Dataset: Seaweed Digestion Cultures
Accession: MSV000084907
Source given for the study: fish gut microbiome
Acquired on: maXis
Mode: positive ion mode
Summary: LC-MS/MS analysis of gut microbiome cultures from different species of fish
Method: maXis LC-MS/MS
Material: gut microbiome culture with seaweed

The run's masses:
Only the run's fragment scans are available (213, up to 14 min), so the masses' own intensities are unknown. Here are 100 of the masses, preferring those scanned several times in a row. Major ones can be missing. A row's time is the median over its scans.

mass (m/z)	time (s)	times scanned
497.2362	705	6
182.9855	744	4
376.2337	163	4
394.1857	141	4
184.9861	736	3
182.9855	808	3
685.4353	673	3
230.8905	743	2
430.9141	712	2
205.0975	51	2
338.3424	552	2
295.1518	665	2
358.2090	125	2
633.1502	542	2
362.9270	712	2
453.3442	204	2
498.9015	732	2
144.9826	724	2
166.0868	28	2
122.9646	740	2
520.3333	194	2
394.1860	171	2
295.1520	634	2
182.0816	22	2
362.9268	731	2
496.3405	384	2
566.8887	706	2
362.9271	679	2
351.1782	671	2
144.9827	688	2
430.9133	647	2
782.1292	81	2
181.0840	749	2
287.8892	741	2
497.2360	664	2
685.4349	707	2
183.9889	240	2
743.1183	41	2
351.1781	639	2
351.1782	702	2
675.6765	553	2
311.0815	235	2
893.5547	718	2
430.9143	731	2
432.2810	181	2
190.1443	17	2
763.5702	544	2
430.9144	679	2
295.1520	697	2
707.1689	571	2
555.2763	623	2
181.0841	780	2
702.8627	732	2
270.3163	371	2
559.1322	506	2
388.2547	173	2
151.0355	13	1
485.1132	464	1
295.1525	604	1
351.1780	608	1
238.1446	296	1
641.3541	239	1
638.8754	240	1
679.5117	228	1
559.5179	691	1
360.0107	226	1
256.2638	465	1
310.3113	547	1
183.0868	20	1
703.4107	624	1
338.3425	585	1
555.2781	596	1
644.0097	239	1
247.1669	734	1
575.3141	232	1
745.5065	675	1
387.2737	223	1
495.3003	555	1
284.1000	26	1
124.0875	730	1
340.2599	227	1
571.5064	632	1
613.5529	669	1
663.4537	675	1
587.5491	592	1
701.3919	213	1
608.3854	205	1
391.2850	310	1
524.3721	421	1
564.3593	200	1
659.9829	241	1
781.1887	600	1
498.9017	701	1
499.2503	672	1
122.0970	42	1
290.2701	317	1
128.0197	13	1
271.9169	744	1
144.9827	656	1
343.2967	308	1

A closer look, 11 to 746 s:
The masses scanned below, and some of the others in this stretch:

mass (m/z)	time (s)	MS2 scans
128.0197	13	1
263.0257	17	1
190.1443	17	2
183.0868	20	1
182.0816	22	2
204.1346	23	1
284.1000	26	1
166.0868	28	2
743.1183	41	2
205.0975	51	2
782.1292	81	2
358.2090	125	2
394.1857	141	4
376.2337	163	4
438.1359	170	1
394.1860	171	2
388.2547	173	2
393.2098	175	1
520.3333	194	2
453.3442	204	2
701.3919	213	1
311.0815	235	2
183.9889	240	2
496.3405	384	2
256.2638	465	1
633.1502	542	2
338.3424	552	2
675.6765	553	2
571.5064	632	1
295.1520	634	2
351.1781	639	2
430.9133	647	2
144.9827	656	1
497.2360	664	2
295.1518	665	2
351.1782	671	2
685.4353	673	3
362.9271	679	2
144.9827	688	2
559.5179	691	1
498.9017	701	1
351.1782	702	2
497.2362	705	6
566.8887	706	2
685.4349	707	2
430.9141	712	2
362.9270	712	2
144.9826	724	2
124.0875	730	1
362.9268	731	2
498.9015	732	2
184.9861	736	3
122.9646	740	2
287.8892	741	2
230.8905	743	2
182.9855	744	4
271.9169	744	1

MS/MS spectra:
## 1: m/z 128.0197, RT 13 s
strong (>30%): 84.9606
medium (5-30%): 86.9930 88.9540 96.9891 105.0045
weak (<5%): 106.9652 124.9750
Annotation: Likely inorganic or metal-containing ion. A better scan would help confirm this.

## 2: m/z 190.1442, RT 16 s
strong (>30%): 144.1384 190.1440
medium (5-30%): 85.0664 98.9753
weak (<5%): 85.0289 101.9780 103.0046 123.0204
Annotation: Likely formula C9H19NO3 ([M+H]+, ion C9H20NO3+). A better scan would help confirm this.
Peak formulas, by exact mass: 190.1440: C9H20NO3+ (precursor); 144.1384: C8H18NO+ loss of CH2O2; 85.0289: C4H5O2+

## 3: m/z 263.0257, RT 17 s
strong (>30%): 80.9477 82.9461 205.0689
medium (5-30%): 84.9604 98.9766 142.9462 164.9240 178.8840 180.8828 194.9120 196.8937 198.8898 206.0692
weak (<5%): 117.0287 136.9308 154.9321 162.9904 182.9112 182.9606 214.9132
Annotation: Likely inorganic or metal-containing ion.

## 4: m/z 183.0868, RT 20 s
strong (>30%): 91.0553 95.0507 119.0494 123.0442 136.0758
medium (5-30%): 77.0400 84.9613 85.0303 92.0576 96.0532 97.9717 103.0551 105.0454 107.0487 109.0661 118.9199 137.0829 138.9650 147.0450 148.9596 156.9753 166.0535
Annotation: Tentative composition C6H15O6+. This spectrum alone may not be enough to confirm it. Much of the strong signal is not assigned to this ion.

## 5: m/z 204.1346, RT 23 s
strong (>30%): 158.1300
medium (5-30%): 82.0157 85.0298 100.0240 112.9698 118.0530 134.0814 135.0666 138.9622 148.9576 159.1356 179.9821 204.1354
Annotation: Likely formula C8H17N3O3 ([M+H]+, ion C8H18N3O3+). A better scan would help confirm this.
Possible structures for C8H17N3O3 [M+H]+ (probability): CN=C(NC)NCCCC(O)C(=O)O (in silico), p=0.13; something else, p=0.87
Peak formulas, by exact mass: 204.1354: C8H18N3O3+ (precursor); 158.1300: C7H16N3O+ loss of CH2O2; 134.0814: C5H12NO3+ loss of C3H6N2

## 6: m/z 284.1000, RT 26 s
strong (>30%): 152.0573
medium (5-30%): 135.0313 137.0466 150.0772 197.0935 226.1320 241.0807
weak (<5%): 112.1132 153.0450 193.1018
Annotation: [M+H]+ of C10H13N5O5, probably Guanosine, Nc1nc2c(ncn2C2OC(CO)C(O)C2O)c(=O)[nH]1.
Possible structures for C10H13N5O5 [M+H]+ (probability): Guanosine, Nc1nc2c(ncn2C2OC(CO)C(O)C2O)c(=O)[nH]1, p=0.71; something else, p=0.29
Peak formulas, by exact mass: 197.0935: C9H13N2O3+ loss of CHN3O2; 152.0573: C5H6N5O+ protonated guanine; 137.0466: C5H5N4O+ loss of C5H9NO4; 135.0313: C5H3N4O+ loss of C5H11NO4; 112.1132: C7H14N+ loss of C3N4O5

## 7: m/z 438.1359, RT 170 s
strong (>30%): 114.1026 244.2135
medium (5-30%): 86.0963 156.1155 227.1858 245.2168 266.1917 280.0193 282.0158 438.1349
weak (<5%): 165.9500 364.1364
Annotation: By mass alone: 114.1026 C5H12N3+, 86.0963 C5H12N+. No formula scored well. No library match.

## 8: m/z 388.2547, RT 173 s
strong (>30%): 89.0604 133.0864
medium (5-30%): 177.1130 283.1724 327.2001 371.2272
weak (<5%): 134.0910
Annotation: [M+NH4]+ of C16H34O9, probably Octaethylene glycol, OCCOCCOCCOCCOCCOCCOCCOCCO. Class: Organooxygen compounds.
Possible structures for C16H34O9 [M+NH4]+ (probability): Octaethylene glycol, OCCOCCOCCOCCOCCOCCOCCOCCO, p=0.90; something else, p=0.10
Peak formulas, by exact mass: 371.2272: C16H35O9+ loss of NH3; 177.1130: C8H17O4+; 133.0864: C6H13O3+; 89.0604: C4H9O2+

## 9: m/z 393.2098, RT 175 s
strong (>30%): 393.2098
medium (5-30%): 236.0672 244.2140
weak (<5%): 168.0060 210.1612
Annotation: Elutes with scan 8, and together they fit one molecule, C16H34O9, as [M+NH4]+ there and [M+Na]+ here. So this ion is probably C16H34NaO9+.

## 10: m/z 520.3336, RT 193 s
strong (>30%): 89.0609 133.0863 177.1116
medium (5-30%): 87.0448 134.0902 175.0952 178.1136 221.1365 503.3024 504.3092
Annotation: Tentatively undecaethylene glycol, OCCOCCOCCOCCOCCOCCOCCOCCOCCOCCOCCO (C22H46O12, [M+NH4]+). This ion alone may not settle the call.
Peak formulas, by exact mass: 133.0863: C6H13O3+; 89.0609: C4H9O2+; 87.0448: C4H7O2+

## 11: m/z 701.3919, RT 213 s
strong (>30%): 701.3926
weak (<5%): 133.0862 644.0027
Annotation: Tentative composition C30H62NaO16+. This ion alone may not settle the call.

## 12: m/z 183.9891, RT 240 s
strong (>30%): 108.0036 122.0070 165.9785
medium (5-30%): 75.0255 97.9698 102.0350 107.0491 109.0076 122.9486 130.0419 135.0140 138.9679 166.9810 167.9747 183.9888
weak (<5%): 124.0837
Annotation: Tentatively 2-hydroxysulfanyl-1,3-benzothiazole, OSc1nc2ccccc2s1 (C7H5NOS2, [M+H]+).
Possible structures for C7H5NOS2 [M+H]+ (probability): 2-hydroxysulfanyl-1,3-benzothiazole, OSc1nc2ccccc2s1, p=0.59; something else, p=0.41
Peak formulas, by exact mass: 183.9888: C7H6NOS2+ (precursor); 165.9785: C7H4NS2+ loss of H2O; 122.0070: C6H4NS+ loss of CH2OS; 108.0036: C6H4S+•; 102.0350: C7H4N+ loss of H2OS2; 97.9698: C3NOS+ loss of C4H6S

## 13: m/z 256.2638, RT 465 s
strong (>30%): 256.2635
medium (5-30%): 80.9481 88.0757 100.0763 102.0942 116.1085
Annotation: Likely formula C16H33NO ([M+H]+, ion C16H34NO+).

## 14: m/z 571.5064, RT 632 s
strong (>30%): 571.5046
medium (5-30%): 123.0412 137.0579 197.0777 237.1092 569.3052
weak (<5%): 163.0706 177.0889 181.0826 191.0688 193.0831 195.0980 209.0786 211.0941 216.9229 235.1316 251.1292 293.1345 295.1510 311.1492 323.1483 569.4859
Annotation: No formula scored well. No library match.

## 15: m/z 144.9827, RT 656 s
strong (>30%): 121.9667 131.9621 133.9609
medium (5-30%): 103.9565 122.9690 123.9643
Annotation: Likely inorganic or metal-containing ion.

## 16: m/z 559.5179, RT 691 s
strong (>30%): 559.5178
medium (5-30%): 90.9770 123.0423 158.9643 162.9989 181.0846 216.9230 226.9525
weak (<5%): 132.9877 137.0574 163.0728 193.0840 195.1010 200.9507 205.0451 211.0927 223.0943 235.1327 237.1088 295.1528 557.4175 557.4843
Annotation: Ion formula C34H68N2NaO2+; adduct and structure open. This ion alone may not settle the call.

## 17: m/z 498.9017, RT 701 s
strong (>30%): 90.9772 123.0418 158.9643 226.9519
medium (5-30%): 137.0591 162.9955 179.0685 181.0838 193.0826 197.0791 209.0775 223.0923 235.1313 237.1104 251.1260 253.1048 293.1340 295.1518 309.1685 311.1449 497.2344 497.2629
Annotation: Likely salt cluster ion.

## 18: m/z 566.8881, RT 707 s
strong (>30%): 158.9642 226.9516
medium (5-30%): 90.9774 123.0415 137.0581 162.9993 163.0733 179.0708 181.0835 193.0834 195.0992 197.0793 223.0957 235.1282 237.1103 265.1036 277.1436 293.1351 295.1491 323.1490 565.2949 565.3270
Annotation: Likely salt cluster ion. A better scan would help confirm this.

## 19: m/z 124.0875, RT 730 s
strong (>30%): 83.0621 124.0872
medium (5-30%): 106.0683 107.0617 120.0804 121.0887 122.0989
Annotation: Tentative composition C6H10N3+. A better scan would help confirm this.

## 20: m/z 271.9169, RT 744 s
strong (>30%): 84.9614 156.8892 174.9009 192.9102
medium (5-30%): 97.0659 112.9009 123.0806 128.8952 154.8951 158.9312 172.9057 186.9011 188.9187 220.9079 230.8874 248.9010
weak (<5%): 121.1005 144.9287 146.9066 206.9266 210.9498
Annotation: Likely inorganic or metal-containing ion.

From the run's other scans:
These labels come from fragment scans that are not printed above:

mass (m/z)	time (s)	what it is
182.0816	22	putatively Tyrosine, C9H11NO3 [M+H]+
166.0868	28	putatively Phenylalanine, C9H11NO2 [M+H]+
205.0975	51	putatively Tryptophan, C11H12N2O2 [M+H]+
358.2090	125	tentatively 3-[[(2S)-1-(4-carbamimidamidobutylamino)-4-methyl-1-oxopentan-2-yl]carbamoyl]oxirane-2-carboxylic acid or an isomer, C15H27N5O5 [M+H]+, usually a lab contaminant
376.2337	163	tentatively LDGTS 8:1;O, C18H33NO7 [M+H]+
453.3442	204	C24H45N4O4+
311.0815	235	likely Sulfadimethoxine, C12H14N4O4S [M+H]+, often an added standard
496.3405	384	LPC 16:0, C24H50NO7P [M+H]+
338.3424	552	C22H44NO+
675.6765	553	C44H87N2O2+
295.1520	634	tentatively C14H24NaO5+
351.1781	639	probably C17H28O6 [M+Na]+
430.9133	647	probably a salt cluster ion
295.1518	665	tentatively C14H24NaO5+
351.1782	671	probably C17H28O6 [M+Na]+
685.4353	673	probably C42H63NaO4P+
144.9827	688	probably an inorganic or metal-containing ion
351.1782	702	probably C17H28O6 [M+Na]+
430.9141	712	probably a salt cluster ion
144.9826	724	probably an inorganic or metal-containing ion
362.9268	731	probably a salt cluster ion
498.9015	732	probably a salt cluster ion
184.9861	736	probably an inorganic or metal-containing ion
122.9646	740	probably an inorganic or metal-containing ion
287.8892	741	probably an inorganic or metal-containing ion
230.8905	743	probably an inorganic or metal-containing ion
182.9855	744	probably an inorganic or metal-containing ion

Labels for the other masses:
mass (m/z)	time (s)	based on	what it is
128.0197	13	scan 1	probably an inorganic or metal-containing ion
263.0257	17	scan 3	probably an inorganic or metal-containing ion
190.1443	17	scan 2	probably C9H19NO3 [M+H]+
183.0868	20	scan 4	tentatively C6H15O6+ (the spectrum may be mixed)
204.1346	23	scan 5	probably C8H17N3O3 [M+H]+
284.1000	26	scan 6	likely Guanosine, C10H13N5O5 [M+H]+
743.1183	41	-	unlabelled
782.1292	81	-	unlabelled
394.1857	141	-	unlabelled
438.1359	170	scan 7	unlabelled
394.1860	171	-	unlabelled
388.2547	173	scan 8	likely Octaethylene glycol, C16H34O9 [M+NH4]+, usually a lab contaminant
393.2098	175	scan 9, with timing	probably [M+Na]+ of the molecule that gives 388.2547 (likely Octaethylene glycol), usually a lab contaminant
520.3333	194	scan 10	tentatively undecaethylene glycol, C22H46O12 [M+NH4]+, usually a lab contaminant
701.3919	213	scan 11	tentatively C30H62NaO16+
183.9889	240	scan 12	tentatively 2-hydroxysulfanyl-1,3-benzothiazole, C7H5NOS2 [M+H]+, usually a lab contaminant
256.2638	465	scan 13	probably C16H33NO [M+H]+
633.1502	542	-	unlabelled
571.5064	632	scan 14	unlabelled
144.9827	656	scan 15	probably an inorganic or metal-containing ion
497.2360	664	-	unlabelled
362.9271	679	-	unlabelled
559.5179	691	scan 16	probably C34H68N2NaO2+
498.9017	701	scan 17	probably a salt cluster ion
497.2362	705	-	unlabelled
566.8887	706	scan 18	probably a salt cluster ion
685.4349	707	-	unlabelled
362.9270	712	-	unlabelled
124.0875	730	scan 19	tentatively C6H10N3+
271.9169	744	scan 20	probably an inorganic or metal-containing ion

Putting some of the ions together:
- At 173 s, 2 masses probably come from one molecule, likely Octaethylene glycol (C16H34O9), usually a lab contaminant: 388.2547 [M+NH4]+ and 393.2098 [M+Na]+.